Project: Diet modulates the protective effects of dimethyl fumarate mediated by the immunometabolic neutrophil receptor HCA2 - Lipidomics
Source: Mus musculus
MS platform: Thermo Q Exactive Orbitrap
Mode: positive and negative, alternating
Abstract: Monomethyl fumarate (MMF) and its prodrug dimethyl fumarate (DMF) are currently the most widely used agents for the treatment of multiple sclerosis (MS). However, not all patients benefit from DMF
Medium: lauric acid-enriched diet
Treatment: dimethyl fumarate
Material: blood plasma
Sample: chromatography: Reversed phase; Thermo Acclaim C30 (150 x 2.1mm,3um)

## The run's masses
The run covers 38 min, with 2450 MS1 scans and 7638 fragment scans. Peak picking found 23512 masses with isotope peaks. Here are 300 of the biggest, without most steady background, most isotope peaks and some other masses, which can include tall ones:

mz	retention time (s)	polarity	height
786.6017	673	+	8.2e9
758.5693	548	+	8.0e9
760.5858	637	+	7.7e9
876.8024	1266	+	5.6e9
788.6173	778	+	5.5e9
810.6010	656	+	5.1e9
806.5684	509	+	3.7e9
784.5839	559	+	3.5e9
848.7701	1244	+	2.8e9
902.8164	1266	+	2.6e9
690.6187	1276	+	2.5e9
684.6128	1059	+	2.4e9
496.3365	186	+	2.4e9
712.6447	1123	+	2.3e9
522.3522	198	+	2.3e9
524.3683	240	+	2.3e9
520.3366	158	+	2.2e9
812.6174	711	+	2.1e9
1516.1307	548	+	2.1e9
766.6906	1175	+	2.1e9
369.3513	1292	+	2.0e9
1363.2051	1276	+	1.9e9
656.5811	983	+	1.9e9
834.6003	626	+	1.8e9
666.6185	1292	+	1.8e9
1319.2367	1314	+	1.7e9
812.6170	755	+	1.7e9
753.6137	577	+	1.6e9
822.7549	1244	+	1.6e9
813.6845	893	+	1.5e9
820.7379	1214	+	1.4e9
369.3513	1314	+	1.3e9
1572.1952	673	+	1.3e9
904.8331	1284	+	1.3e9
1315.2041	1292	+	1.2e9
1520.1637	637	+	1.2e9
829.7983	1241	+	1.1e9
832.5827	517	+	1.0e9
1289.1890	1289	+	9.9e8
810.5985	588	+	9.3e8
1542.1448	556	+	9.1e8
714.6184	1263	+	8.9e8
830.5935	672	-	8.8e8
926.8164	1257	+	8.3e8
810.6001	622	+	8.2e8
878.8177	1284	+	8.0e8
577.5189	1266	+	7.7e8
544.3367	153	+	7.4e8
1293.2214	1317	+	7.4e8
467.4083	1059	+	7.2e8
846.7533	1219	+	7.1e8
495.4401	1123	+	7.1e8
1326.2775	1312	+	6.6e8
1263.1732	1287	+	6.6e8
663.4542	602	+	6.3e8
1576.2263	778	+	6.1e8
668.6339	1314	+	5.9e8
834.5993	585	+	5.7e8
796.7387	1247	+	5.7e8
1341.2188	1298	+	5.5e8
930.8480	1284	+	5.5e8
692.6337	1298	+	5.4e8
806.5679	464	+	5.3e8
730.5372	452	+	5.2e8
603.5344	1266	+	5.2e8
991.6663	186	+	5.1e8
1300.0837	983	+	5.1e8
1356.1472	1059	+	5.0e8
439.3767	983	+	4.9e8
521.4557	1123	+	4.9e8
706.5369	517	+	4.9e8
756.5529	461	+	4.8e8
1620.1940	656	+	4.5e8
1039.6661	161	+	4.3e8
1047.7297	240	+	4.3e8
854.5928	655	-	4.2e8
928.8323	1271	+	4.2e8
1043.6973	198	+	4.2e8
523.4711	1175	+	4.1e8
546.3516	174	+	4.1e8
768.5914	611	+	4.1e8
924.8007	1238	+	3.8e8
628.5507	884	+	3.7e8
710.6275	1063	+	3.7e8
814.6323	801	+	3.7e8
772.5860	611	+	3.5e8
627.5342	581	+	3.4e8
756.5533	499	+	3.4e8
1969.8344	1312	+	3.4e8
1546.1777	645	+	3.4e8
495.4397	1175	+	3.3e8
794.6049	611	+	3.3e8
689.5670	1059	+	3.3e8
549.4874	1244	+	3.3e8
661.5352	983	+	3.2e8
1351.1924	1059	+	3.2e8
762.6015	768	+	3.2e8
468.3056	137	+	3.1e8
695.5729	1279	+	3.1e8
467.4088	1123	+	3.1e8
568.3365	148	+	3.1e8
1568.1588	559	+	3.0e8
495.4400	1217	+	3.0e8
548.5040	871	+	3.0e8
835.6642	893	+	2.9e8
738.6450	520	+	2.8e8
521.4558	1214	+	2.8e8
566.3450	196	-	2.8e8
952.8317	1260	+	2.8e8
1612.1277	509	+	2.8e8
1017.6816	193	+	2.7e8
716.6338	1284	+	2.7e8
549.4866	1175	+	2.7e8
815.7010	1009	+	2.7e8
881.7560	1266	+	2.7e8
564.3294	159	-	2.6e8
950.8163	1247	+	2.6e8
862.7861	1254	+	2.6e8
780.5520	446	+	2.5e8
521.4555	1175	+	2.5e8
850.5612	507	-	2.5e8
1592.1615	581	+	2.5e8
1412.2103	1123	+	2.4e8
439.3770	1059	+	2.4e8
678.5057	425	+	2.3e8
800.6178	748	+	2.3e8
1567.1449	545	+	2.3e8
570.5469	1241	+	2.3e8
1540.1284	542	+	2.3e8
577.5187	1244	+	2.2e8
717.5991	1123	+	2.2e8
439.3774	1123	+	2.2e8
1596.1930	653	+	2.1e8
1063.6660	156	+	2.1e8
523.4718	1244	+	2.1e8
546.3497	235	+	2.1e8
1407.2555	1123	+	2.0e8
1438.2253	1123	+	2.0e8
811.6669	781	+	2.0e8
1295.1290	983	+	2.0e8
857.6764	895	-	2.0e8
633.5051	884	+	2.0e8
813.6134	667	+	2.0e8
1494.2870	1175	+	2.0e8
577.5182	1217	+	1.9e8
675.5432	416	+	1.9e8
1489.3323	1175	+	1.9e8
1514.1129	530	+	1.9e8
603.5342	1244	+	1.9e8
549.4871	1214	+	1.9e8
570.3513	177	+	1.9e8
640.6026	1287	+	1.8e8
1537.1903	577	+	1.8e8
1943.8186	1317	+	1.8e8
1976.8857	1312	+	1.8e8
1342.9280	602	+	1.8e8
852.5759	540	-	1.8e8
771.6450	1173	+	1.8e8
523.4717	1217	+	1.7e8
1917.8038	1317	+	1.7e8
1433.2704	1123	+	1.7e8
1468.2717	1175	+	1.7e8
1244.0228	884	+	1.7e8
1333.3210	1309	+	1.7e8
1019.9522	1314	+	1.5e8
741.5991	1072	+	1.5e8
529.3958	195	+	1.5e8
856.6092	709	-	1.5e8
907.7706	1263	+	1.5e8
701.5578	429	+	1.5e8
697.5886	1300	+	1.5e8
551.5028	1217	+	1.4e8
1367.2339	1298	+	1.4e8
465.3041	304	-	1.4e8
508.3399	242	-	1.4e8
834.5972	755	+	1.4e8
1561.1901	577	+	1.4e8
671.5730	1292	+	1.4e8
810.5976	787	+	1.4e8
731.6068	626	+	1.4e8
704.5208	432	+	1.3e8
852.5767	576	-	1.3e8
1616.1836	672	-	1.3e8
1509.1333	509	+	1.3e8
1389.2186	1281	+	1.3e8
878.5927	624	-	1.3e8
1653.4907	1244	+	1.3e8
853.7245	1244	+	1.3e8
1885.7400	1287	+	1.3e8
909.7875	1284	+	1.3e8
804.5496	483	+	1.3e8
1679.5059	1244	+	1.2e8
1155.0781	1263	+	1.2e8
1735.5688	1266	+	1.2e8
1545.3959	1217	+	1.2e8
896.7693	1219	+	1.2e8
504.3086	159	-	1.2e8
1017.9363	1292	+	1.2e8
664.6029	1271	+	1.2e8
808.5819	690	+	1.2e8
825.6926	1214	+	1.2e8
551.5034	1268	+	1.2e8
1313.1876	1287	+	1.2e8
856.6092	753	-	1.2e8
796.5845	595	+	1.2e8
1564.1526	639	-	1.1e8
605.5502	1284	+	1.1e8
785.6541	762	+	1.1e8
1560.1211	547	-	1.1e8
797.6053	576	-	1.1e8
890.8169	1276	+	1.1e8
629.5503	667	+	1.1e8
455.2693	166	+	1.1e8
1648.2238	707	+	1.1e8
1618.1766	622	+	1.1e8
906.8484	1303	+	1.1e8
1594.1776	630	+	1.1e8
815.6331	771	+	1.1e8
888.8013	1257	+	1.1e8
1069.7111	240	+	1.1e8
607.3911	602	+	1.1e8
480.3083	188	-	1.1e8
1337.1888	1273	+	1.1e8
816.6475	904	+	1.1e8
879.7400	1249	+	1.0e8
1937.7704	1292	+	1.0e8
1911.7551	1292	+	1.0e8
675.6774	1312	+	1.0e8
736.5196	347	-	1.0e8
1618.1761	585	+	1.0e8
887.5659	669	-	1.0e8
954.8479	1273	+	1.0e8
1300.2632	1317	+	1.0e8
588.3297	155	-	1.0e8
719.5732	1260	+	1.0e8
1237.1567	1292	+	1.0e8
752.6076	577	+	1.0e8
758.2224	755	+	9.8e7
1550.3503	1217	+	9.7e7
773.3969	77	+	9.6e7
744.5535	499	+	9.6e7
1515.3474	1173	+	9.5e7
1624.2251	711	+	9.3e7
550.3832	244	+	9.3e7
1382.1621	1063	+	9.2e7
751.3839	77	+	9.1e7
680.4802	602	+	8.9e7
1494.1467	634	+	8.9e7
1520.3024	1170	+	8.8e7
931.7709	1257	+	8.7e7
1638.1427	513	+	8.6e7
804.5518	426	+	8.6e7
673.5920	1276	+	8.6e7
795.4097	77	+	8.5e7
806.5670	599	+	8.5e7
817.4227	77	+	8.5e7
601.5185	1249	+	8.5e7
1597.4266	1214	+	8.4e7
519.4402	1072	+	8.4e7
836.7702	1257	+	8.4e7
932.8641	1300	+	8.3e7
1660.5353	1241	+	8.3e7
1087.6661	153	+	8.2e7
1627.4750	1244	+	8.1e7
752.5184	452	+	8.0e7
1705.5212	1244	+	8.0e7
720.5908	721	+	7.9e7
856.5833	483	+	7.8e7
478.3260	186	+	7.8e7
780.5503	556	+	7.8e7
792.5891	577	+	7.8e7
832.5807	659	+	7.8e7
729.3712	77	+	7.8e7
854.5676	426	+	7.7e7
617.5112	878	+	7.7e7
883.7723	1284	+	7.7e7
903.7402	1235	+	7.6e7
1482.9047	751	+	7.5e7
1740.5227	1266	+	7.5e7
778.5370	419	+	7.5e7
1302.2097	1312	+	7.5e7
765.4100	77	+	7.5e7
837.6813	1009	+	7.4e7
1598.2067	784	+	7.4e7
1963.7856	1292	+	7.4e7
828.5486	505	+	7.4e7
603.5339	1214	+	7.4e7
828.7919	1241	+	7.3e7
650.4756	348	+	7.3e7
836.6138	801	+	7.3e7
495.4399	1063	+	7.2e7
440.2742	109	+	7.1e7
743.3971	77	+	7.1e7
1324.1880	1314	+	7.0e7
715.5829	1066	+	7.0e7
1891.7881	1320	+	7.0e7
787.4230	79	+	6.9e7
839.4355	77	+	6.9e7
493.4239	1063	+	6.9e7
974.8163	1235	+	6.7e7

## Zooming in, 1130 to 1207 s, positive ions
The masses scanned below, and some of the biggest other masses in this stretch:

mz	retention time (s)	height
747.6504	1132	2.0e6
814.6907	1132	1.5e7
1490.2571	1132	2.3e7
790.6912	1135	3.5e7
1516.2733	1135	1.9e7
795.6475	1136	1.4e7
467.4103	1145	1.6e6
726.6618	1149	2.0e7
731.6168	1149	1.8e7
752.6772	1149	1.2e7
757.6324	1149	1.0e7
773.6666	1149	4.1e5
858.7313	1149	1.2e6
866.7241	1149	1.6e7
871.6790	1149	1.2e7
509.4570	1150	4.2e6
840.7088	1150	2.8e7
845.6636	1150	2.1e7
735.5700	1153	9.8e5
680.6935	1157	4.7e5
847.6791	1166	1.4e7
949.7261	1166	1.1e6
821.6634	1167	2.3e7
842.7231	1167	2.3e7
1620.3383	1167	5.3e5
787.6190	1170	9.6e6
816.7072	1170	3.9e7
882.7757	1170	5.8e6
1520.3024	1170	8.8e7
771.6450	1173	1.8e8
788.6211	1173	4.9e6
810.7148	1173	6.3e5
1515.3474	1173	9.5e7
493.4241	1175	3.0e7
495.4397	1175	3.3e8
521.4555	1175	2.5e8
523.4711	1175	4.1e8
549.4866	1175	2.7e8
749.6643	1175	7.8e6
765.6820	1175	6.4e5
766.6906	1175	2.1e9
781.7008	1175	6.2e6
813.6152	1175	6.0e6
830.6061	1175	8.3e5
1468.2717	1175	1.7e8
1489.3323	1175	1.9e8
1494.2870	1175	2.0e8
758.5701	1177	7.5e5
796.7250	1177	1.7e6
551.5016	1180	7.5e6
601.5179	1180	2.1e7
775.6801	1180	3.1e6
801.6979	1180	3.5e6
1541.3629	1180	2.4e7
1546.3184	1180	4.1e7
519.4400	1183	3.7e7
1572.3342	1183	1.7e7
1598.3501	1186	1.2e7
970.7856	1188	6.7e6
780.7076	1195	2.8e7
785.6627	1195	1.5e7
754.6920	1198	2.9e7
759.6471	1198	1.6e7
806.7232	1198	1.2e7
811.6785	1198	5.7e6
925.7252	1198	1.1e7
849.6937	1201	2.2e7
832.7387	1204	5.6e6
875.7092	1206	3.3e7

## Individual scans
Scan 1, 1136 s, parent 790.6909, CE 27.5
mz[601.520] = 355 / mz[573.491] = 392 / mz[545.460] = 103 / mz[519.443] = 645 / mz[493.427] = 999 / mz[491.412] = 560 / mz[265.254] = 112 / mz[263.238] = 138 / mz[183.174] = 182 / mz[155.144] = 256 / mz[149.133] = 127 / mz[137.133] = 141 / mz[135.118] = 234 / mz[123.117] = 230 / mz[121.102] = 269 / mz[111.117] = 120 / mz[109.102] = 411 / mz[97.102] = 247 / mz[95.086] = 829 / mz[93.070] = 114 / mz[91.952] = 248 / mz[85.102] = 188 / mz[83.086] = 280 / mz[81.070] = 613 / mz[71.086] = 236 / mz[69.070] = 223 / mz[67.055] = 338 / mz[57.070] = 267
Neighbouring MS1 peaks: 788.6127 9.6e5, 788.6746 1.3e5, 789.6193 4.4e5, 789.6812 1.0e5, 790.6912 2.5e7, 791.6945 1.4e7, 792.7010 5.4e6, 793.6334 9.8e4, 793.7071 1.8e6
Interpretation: Lipid: TG 46:3 (C49H88O6, [M+NH4]+).
Peaks:
  57.070 C4H9+
  67.055 C5H7+
  69.070 C5H9+
  71.086 C5H11+
  81.070 C6H9+
  83.086 C6H11+
  85.102 C6H13+
  93.070 C7H9+
  95.086 C7H11+
  97.102 C7H13+
  109.102 C8H13+
  111.117 C8H15+
  121.102 C9H13+
  123.117 C9H15+
  135.118 C10H15+
  137.133 C10H17+
  149.133 C11H17+
  155.144 C10H19O+
  183.174 C12H23O+
  263.238 C18H31O+
  265.254 C18H33O+
  491.412 C31H55O4+
  493.427 C31H57O4+
  519.443 C33H59O4+
  545.460 C35H61O4+
  573.491 C37H65O4+
  601.520 C39H69O4+

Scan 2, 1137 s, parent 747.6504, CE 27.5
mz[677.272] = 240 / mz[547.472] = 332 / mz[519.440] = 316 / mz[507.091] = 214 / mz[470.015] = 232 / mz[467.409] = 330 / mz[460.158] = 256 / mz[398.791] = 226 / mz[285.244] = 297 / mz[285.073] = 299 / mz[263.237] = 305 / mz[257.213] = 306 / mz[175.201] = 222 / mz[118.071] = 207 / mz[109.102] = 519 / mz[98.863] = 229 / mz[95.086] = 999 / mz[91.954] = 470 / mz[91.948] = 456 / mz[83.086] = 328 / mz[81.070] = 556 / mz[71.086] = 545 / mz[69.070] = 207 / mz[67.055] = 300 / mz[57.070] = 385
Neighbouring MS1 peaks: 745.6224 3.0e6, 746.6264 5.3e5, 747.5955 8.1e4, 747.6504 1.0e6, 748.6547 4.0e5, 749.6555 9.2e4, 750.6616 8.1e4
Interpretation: Best ion formula, uncertain: C47H87O6+. Class: Glycerolipids.
Peaks:
  57.070 C4H9+
  67.055 C5H7+
  69.070 C5H9+
  71.086 C5H11+
  81.070 C6H9+
  83.086 C6H11+
  95.086 C7H11+
  109.102 C8H13+
  257.213 C15H29O3+
  263.237 C18H31O+
  285.244 C17H33O3+
  467.409 C29H55O4+
  519.440 C33H59O4+
  547.472 C35H63O4+

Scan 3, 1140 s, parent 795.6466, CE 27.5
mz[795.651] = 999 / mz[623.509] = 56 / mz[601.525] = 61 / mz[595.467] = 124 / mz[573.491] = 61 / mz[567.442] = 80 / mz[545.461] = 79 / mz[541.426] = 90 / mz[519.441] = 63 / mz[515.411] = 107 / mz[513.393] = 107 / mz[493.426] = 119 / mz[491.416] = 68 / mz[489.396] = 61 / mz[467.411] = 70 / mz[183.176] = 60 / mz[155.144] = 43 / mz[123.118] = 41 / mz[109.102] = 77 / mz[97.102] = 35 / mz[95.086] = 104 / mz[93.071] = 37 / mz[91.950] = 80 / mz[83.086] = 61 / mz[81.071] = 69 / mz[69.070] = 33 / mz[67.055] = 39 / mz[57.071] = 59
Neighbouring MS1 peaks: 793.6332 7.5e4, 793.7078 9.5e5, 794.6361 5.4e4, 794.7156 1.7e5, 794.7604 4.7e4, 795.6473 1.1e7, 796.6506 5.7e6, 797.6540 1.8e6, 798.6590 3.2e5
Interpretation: Appears at about the same time as scan 1, and together they fit one molecule, C49H88O6, as [M+NH4]+ there and [M+Na]+ here. The ion is then C49H88NaO6+.
Peaks:
  57.071 C4H9+
  67.055 C5H7+
  69.070 C5H9+
  81.071 C6H9+
  83.086 C6H11+
  93.071 C7H9+
  95.086 C7H11+
  97.102 C7H13+
  109.102 C8H13+
  123.118 C9H15+
  155.144 C10H19O+
  183.176 C12H23O+
  545.461 C35H61O4+
  567.442 C35H60NaO4+
  595.467 C37H64NaO4+
  601.525 C39H69O4+
  795.651 precursor

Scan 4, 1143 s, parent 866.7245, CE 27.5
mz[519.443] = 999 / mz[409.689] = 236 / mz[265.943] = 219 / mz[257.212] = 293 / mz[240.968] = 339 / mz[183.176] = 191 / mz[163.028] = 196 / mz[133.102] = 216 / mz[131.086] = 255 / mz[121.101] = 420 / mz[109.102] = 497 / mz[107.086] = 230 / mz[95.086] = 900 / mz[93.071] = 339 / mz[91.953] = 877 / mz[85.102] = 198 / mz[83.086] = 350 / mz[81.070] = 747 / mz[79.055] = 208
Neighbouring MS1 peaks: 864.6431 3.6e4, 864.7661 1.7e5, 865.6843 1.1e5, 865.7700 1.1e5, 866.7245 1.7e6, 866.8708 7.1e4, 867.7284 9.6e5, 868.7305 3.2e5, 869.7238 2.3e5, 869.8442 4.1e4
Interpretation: C55H96NO6+; most likely C55H92O6 as [M+NH4]+. No structure assigned. Class: Glycerolipids.
Peaks:
  79.055 C6H7+
  81.070 C6H9+
  83.086 C6H11+
  85.102 C6H13+
  93.071 C7H9+
  95.086 C7H11+
  107.086 C8H11+
  109.102 C8H13+
  121.101 C9H13+
  131.086 C10H11+
  133.102 C10H13+
  183.176 C12H23O+
  257.212 C15H29O3+
  519.443 C33H59O4+

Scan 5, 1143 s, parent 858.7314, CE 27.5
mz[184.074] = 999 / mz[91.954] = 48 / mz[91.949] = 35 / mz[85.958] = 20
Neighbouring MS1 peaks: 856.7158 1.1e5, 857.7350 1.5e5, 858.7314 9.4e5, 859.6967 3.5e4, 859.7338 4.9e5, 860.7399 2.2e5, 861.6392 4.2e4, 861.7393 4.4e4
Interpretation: C50H101NO7P+; most likely C50H100NO7P as [M+H]+. No structure assigned. Class: Glycerophospholipids.
Peaks:
  184.074 C5H15NO4P+

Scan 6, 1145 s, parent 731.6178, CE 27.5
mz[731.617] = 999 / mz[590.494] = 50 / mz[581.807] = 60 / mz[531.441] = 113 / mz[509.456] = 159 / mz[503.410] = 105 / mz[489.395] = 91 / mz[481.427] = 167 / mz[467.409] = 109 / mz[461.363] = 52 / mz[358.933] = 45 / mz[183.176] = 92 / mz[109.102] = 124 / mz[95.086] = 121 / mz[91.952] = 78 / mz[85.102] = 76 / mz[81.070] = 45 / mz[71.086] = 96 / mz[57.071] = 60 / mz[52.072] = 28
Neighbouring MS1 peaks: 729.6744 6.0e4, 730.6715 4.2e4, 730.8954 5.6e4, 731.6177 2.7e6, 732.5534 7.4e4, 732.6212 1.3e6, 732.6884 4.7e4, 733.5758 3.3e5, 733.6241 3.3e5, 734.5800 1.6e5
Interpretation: Best ion formula, uncertain: C44H84NaO6+.
Peaks:
  57.071 C4H9+
  71.086 C5H11+
  81.070 C6H9+
  85.102 C6H13+
  95.086 C7H11+
  109.102 C8H13+
  183.176 C12H23O+
  461.363 C27H50NaO4+
  489.395 C29H54NaO4+
  503.410 C30H56NaO4+
  531.441 C32H60NaO4+
  731.617 precursor

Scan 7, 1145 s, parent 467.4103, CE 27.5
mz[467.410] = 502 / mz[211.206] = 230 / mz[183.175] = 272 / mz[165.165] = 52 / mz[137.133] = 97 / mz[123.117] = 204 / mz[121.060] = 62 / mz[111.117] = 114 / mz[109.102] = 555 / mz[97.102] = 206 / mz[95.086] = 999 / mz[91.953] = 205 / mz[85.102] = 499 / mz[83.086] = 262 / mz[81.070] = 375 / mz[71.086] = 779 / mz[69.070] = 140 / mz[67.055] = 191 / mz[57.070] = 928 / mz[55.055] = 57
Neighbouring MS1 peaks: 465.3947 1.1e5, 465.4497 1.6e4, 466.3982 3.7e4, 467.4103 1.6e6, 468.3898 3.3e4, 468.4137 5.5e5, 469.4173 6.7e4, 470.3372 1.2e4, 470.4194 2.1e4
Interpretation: Ion formula C29H55O4+; adduct and structure open. Class: Glycerolipids. May be an in-source fragment.
Peaks:
  55.055 C4H7+
  57.070 C4H9+
  67.055 C5H7+
  69.070 C5H9+
  71.086 C5H11+
  81.070 C6H9+
  83.086 C6H11+
  85.102 C6H13+
  95.086 C7H11+
  97.102 C7H13+
  109.102 C8H13+
  111.117 C8H15+
  123.117 C9H15+
  137.133 C10H17+
  165.165 C12H21+
  183.175 C12H23O+
  211.206 C14H27O+
  467.410 precursor

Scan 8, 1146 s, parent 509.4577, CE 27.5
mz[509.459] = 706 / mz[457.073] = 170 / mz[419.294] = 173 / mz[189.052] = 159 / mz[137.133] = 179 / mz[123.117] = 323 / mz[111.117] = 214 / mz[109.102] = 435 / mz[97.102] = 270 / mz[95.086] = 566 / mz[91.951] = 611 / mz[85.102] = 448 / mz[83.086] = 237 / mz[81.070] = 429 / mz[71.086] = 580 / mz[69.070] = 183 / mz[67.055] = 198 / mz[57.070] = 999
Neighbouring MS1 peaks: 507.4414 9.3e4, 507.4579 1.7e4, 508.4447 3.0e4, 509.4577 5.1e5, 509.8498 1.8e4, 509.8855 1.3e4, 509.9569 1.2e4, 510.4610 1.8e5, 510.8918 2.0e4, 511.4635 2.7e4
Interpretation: Elutes with scan 6, whose fragments include this mass, so it may be a piece broken off in the ion source. From this scan alone: Best ion formula, uncertain: C32H61O4+.
Peaks:
  57.070 C4H9+
  67.055 C5H7+
  69.070 C5H9+
  71.086 C5H11+
  81.070 C6H9+
  83.086 C6H11+
  85.102 C6H13+
  95.086 C7H11+
  97.102 C7H13+
  109.102 C8H13+
  111.117 C8H15+
  123.117 C9H15+
  137.133 C10H17+
  509.459 precursor

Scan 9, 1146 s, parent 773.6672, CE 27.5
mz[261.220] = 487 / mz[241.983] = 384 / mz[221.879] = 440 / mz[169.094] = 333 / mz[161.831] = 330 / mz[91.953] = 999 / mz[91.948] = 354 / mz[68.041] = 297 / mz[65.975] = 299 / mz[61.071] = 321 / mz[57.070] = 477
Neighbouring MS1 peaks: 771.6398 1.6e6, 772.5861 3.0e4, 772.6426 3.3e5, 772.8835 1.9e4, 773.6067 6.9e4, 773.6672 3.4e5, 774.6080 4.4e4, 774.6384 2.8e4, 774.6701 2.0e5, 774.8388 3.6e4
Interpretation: Best ion formula, uncertain: C49H89O6+. This ion alone may not settle the call. Much of the strong signal is not assigned to this ion.

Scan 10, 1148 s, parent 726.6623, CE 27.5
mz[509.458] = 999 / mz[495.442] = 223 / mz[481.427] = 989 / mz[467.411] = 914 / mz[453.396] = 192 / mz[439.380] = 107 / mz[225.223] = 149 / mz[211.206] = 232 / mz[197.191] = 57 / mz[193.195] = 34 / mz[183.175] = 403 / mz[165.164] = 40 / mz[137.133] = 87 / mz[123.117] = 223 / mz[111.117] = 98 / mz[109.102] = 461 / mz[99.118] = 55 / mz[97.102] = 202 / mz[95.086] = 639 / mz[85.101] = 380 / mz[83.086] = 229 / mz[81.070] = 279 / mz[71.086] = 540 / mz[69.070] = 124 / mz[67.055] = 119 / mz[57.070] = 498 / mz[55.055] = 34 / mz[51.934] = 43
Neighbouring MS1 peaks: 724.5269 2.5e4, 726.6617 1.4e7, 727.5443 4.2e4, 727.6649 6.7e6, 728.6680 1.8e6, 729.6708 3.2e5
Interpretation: Lipid: TG 41:0 (C44H84O6, [M+NH4]+).
Peaks:
  57.070 C4H9+
  67.055 C5H7+
  69.070 C5H9+
  71.086 C5H11+
  81.070 C6H9+
  83.086 C6H11+
  85.101 C6H13+
  95.086 C7H11+
  97.102 C7H13+
  99.118 C7H15+
  109.102 C8H13+
  111.117 C8H15+
  123.117 C9H15+
  137.133 C10H17+
  183.175 C12H23O+
  197.191 C13H25O+
  211.206 C14H27O+
  225.223 C15H29O+
  439.380 C27H51O4+
  453.396 C28H53O4+
  467.411 C29H55O4+
  481.427 C30H57O4+
  495.442 C31H59O4+
  509.458 C32H61O4+

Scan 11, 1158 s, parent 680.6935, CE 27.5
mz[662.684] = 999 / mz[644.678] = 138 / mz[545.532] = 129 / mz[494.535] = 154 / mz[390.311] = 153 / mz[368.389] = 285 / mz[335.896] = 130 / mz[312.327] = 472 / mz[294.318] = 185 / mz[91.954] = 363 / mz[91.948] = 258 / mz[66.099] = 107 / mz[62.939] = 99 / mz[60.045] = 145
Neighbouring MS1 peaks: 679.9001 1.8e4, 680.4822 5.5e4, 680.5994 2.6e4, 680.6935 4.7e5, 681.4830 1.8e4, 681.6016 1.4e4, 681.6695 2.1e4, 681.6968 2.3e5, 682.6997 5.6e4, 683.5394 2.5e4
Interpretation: [M+H]+ of Cer 44:0;O2, C44H89NO3.
Peaks:
  60.045 C2H6NO+
  294.318 C20H40N+
  312.327 C20H42NO+
  368.389 C24H50NO+
  494.535 C33H68NO+
  644.678 C44H86NO+ loss of 2 H2O
  662.684 C44H88NO2+ loss of H2O

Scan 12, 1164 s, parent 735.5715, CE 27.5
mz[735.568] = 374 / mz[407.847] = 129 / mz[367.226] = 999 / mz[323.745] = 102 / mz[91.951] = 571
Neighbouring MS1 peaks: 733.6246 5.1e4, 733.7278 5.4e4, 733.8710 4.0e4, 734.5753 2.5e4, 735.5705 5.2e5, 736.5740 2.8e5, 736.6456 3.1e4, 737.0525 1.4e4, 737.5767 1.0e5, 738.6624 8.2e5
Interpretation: Best ion formula, uncertain: C42H80NaO8+.

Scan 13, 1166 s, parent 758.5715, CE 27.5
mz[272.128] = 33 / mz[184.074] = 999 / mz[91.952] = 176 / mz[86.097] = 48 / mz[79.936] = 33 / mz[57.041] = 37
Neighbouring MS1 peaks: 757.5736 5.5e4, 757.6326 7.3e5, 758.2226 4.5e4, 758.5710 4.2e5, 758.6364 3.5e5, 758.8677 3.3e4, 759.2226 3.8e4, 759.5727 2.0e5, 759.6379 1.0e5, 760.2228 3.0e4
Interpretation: C42H81NO8P+; most likely C42H80NO8P as [M+H]+. No structure assigned. Class: Glycerophospholipids. The spectrum may be mixed.
Peaks:
  86.097 C5H12N+
  184.074 C5H15NO4P+

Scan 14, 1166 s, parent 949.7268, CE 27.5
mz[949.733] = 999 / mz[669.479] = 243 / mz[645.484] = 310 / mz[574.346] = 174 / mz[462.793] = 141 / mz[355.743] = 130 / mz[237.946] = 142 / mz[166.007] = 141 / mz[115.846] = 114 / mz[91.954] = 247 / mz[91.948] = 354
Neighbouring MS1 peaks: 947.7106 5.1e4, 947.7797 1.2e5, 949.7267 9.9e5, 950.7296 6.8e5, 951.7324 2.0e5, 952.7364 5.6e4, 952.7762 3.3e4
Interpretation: Ion formula C61H98NaO6+; adduct and structure open. This scan alone may not settle the call.

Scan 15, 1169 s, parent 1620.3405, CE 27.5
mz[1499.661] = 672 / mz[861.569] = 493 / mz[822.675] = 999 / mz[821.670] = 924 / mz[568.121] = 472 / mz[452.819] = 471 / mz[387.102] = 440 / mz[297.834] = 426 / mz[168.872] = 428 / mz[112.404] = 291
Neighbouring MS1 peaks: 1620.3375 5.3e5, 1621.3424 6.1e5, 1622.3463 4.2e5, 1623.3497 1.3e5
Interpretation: Ion formula C102H180NaO12+; adduct and structure open. This ion alone may not settle the call. Much of the strong signal is not assigned to this ion.

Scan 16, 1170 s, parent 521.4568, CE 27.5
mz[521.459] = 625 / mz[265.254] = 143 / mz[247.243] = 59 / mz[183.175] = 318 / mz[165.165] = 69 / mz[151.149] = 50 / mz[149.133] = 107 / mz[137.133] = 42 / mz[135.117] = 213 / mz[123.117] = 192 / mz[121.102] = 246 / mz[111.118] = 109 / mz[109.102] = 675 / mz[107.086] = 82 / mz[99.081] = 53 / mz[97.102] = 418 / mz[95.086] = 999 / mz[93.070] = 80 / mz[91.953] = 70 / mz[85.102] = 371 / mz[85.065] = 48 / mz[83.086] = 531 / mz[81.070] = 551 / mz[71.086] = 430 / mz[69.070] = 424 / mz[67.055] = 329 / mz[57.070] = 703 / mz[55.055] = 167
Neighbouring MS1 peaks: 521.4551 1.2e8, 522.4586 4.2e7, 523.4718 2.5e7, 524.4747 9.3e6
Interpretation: Ion formula C33H61O4+; adduct and structure open. Class: Glycerolipids.
Peaks:
  55.055 C4H7+
  57.070 C4H9+
  67.055 C5H7+
  69.070 C5H9+
  71.086 C5H11+
  81.070 C6H9+
  83.086 C6H11+
  85.065 C5H9O+
  85.102 C6H13+
  93.070 C7H9+
  95.086 C7H11+
  97.102 C7H13+
  99.081 C6H11O+
  107.086 C8H11+
  109.102 C8H13+
  111.118 C8H15+
  121.102 C9H13+
  123.117 C9H15+
  135.117 C10H15+
  137.133 C10H17+
  149.133 C11H17+
  151.149 C11H19+
  165.165 C12H21+
  183.175 C12H23O+
  247.243 C18H31+
  265.254 C18H33O+
  521.459 precursor

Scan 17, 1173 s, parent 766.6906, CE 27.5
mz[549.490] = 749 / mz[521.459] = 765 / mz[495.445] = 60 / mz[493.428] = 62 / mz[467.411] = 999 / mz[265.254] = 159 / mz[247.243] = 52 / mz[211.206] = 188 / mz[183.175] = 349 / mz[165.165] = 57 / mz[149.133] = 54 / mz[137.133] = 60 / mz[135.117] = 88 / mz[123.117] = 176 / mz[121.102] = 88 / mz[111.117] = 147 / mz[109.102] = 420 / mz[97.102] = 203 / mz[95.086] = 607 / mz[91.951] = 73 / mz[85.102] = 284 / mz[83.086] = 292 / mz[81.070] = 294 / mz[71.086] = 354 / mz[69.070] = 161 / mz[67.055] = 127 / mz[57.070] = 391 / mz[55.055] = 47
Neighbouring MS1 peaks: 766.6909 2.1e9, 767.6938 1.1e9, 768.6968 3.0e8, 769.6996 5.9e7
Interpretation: Level 3: TG 44:1 | C47H88O6 | [M+NH4]+.
Peaks:
  55.055 C4H7+
  57.070 C4H9+
  67.055 C5H7+
  69.070 C5H9+
  71.086 C5H11+
  81.070 C6H9+
  83.086 C6H11+
  85.102 C6H13+
  95.086 C7H11+
  97.102 C7H13+
  109.102 C8H13+
  111.117 C8H15+
  121.102 C9H13+
  123.117 C9H15+
  135.117 C10H15+
  137.133 C10H17+
  149.133 C11H17+
  165.165 C12H21+
  183.175 C12H23O+
  211.206 C14H27O+
  247.243 C18H31+
  265.254 C18H33O+
  467.411 C29H55O4+
  493.428 C31H57O4+
  495.445 C31H59O4+
  521.459 C33H61O4+
  549.490 C35H65O4+

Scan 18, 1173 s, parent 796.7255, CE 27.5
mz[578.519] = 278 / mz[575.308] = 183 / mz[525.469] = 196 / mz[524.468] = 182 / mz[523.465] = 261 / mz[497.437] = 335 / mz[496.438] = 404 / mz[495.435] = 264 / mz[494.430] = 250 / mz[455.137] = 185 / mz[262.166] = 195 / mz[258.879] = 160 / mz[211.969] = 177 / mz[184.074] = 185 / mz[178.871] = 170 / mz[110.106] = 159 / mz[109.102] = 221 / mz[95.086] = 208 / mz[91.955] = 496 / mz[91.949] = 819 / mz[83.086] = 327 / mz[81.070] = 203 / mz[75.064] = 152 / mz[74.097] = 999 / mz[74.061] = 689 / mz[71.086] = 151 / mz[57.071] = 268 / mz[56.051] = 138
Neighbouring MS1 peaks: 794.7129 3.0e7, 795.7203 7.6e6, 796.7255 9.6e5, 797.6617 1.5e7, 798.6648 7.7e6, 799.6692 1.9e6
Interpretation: Low-mass fragments fit 109.102 C8H13+, 95.086 C7H11+, 83.086 C6H11+, 81.070 C6H9+, 74.097 C4H12N+, 74.061 C3H8NO+, 71.086 C5H11+, 57.071 C4H9+, 56.051 C3H6N+.

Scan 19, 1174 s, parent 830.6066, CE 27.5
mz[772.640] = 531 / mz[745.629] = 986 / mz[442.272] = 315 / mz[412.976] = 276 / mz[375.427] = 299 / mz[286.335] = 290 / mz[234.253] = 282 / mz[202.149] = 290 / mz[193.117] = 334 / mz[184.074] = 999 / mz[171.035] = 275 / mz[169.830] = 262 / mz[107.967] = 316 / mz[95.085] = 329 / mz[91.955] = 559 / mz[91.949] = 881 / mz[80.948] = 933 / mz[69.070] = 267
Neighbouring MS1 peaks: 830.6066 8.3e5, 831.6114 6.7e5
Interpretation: Best ion formula, uncertain: C49H85NO7P+. The call may need more than this one scan. Much of the strong signal is not assigned to this ion.

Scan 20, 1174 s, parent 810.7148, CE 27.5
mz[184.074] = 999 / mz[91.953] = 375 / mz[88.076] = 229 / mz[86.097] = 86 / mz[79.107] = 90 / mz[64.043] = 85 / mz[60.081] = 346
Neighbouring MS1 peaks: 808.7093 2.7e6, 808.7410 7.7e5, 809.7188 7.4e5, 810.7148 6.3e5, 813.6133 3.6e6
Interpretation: Low-mass fragments fit 88.076 C4H10NO+, 86.097 C5H12N+, 60.081 C3H10N+.

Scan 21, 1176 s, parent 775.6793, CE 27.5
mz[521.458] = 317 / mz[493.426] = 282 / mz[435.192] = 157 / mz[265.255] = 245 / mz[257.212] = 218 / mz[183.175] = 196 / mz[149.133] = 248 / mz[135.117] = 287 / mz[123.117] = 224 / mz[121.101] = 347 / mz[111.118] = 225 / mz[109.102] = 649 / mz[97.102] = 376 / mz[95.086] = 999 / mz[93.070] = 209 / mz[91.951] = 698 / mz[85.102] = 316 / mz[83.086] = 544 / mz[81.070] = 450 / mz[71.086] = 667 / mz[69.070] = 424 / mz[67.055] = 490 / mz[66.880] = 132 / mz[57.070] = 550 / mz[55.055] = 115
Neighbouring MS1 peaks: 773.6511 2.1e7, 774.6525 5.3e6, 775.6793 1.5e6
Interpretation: C49H91O6+; most likely C49H90O6 as [M+H]+. No structure assigned. Class: Glycerolipids.
Peaks:
  55.055 C4H7+
  57.070 C4H9+
  67.055 C5H7+
  69.070 C5H9+
  71.086 C5H11+
  81.070 C6H9+
  83.086 C6H11+
  85.102 C6H13+
  93.070 C7H9+
  95.086 C7H11+
  97.102 C7H13+
  109.102 C8H13+
  111.118 C8H15+
  121.101 C9H13+
  123.117 C9H15+
  135.117 C10H15+
  149.133 C11H17+
  183.175 C12H23O+
  257.212 C15H29O3+
  265.255 C18H33O+
  493.426 C31H57O4+
  521.458 C33H61O4+

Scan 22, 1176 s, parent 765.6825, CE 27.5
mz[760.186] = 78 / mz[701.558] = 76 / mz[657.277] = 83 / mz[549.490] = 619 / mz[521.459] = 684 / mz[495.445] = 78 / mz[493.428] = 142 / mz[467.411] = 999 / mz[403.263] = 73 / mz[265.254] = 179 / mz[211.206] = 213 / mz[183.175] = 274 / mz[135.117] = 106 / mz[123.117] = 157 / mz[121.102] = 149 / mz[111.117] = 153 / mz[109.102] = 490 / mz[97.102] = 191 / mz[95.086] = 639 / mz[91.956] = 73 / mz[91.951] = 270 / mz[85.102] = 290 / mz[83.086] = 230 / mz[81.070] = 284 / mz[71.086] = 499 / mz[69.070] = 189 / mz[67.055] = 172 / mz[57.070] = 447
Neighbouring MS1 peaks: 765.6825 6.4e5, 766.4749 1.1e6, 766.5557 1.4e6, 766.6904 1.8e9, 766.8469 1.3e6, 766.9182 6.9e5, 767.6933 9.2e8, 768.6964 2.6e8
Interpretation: Low-mass fragments fit 135.117 C10H15+, 123.117 C9H15+, 121.102 C9H13+, 111.117 C8H15+, 109.102 C8H13+, 97.102 C7H13+, 95.086 C7H11+, 85.102 C6H13+, 83.086 C6H11+, 81.070 C6H9+, 71.086 C5H11+, 69.070 C5H9+, 67.055 C5H7+, 57.070 C4H9+.

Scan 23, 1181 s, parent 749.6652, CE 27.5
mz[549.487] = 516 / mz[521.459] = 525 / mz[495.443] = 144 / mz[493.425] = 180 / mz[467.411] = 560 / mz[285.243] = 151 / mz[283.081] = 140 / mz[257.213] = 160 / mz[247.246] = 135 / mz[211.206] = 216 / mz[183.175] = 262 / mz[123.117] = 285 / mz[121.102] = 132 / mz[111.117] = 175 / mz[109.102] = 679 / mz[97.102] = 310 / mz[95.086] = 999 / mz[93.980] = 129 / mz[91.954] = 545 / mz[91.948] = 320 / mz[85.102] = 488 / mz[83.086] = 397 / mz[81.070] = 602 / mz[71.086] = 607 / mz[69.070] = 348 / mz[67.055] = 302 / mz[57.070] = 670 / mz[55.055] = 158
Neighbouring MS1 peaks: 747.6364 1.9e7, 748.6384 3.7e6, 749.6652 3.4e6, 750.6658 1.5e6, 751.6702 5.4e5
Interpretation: Comes out with scan 17, and the two masses fit one molecule, C47H88O6, as [M+NH4]+ there and [M+H]+ here. The ion is then C47H89O6+.
Peaks:
  55.055 C4H7+
  57.070 C4H9+
  67.055 C5H7+
  69.070 C5H9+
  71.086 C5H11+
  81.070 C6H9+
  83.086 C6H11+
  85.102 C6H13+
  95.086 C7H11+
  97.102 C7H13+
  109.102 C8H13+
  111.117 C8H15+
  121.102 C9H13+
  123.117 C9H15+
  183.175 C12H23O+
  211.206 C14H27O+
  257.213 C15H29O3+
  285.243 C17H33O3+
  467.411 C29H55O4+
  493.425 C31H57O4+
  495.443 C31H59O4+
  521.459 C33H61O4+
  549.487 C35H65O4+

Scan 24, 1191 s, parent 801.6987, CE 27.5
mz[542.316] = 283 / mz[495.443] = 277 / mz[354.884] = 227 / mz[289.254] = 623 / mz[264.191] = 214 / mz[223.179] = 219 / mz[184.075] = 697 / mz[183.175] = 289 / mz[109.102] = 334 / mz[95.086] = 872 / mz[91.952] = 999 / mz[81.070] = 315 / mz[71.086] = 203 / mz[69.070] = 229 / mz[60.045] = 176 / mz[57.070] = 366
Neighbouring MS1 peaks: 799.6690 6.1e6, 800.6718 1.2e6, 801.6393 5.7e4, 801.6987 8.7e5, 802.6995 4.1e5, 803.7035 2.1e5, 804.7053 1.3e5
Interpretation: Low-mass fragments fit 109.102 C8H13+, 95.086 C7H11+, 81.070 C6H9+, 71.086 C5H11+, 69.070 C5H9+, 60.045 C2H6NO+, 57.070 C4H9+.

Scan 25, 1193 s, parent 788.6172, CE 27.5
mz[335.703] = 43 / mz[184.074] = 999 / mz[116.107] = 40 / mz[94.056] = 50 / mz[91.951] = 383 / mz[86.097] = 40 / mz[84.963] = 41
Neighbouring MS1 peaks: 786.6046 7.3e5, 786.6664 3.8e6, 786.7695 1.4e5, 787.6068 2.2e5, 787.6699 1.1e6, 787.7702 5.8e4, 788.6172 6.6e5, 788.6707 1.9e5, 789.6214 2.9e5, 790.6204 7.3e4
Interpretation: Level 3: PC 36:1 | C44H86NO8P | [M+H]+.
Peaks:
  116.107 C6H14NO+
  184.074 C5H15NO4P+

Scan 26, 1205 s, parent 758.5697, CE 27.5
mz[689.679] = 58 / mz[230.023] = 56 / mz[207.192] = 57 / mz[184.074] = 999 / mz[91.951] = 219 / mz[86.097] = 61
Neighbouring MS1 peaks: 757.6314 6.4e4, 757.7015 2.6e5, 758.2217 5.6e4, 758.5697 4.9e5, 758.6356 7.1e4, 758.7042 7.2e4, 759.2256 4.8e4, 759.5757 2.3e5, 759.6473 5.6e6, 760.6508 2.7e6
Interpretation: Level 3: PC 34:2 | C42H80NO8P | [M+H]+.
Peaks:
  86.097 C5H12N+
  184.074 C5H15NO4P+

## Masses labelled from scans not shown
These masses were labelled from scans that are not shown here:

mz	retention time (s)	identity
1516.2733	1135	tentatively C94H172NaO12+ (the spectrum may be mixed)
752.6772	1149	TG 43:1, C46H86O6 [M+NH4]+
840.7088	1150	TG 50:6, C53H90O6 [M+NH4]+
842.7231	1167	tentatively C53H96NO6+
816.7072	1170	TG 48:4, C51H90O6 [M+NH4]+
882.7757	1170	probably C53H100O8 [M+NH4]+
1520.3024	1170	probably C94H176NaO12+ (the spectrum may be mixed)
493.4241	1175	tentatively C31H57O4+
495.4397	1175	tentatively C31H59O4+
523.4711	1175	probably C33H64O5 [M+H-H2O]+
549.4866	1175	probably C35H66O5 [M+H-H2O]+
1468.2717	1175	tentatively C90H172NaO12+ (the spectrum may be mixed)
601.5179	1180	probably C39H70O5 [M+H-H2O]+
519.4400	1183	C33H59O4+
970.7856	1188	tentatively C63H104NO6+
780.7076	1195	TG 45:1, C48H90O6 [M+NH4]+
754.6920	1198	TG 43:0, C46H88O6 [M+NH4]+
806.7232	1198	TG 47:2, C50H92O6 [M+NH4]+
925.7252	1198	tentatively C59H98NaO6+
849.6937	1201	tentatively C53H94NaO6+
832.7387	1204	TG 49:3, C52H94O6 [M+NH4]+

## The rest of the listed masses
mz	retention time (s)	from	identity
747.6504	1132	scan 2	tentatively C47H87O6+
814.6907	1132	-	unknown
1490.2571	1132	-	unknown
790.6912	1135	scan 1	TG 46:3, C49H88O6 [M+NH4]+
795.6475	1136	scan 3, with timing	probably [M+Na]+ of the molecule that gives 790.6912 (TG 46:3)
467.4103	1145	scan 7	C29H55O4+
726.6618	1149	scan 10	TG 41:0, C44H84O6 [M+NH4]+
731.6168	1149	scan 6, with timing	probably [M+Na]+ of the molecule that gives 726.6618 (TG 41:0)
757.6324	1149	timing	probably [M+Na]+ of the molecule that gives 752.6772 (TG 43:1)
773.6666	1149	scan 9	tentatively C49H89O6+ (the spectrum may be mixed)
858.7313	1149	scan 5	probably C50H100NO7P [M+H]+
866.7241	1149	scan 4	probably C55H92O6 [M+NH4]+
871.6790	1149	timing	probably [M+Na]+ of the molecule that gives 866.7241 (C55H92O6)
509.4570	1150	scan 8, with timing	C32H61O4+, probably an in-source fragment of the molecule that gives 726.6618 (TG 41:0)
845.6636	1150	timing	probably [M+Na]+ of the molecule that gives 840.7088 (TG 50:6)
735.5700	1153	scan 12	tentatively C42H80NaO8+
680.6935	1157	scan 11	Cer 44:0;O2, C44H89NO3 [M+H]+
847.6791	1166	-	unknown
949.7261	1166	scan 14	probably C61H98NaO6+
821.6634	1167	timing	probably [M+Na]+ of the molecule that gives 816.7072 (TG 48:4)
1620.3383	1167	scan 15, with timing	probably [2M+Na]+ of the molecule that gives 816.7072 (TG 48:4)
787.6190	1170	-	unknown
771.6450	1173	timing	probably [M+Na]+ of the molecule that gives 766.6906 (TG 44:1)
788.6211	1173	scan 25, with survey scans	probably an isotope peak of 787.6190, and not the ion that its scan alone suggests
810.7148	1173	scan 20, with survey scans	probably an isotope peak of 807.7166
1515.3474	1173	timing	probably [2M+NH4]+ of the molecule that gives 766.6906 (TG 44:1)
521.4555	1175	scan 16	C33H61O4+
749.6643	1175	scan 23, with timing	probably [M+H]+ of the molecule that gives 766.6906 (TG 44:1)
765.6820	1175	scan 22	unknown
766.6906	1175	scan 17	TG 44:1, C47H88O6 [M+NH4]+
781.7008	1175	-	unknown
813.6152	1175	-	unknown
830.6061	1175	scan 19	tentatively C49H85NO7P+ (the spectrum may be mixed)
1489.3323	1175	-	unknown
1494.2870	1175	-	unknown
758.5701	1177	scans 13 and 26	PC 34:2, C42H80NO8P [M+H]+
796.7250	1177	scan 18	unknown
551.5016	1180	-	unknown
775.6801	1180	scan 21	probably C49H90O6 [M+H]+
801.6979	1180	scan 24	unknown
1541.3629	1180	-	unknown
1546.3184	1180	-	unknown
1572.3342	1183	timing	probably [2M+Na]+ of the molecule that gives 775.6801 (C49H90O6)
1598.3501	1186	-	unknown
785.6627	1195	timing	probably [M+Na]+ of the molecule that gives 780.7076 (TG 45:1)
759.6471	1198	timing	probably [M+Na]+ of the molecule that gives 754.6920 (TG 43:0)
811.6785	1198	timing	probably [M+Na]+ of the molecule that gives 806.7232 (TG 47:2)
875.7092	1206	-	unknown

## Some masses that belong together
- At 1135 s, 2 masses probably come from one molecule, TG 46:3 (C49H88O6): 790.6912 [M+NH4]+ and 795.6475 [M+Na]+.
- At 1149 s, 3 masses probably come from one molecule, TG 41:0 (C44H84O6): 726.6618 [M+NH4]+, 731.6168 [M+Na]+ and 509.4570 fragment.
- At 1149 s, 2 masses probably come from one molecule, TG 43:1 (C46H86O6): 752.6772 [M+NH4]+ and 757.6324 [M+Na]+.
- At 1149 s, 2 masses probably come from one molecule, C55H92O6: 866.7241 [M+NH4]+ and 871.6790 [M+Na]+.
- At 1150 s, 2 masses probably come from one molecule, TG 50:6 (C53H90O6): 840.7088 [M+NH4]+ and 845.6636 [M+Na]+.
- At 1170 s, 3 masses probably come from one molecule, TG 48:4 (C51H90O6): 816.7072 [M+NH4]+, 821.6634 [M+Na]+ and 1620.3383 [2M+Na]+.
- At 1175 s, 4 masses probably come from one molecule, TG 44:1 (C47H88O6): 766.6906 [M+NH4]+, 749.6643 [M+H]+, 771.6450 [M+Na]+ and 1515.3474 [2M+NH4]+.
- At 1180 s, 2 masses probably come from one molecule, C49H90O6: 775.6801 [M+H]+ and 1572.3342 [2M+Na]+.
- At 1195 s, 2 masses probably come from one molecule, TG 45:1 (C48H90O6): 780.7076 [M+NH4]+ and 785.6627 [M+Na]+.
- At 1198 s, 2 masses probably come from one molecule, TG 43:0 (C46H88O6): 754.6920 [M+NH4]+ and 759.6471 [M+Na]+.
- At 1198 s, 2 masses probably come from one molecule, TG 47:2 (C50H92O6): 806.7232 [M+NH4]+ and 811.6785 [M+Na]+.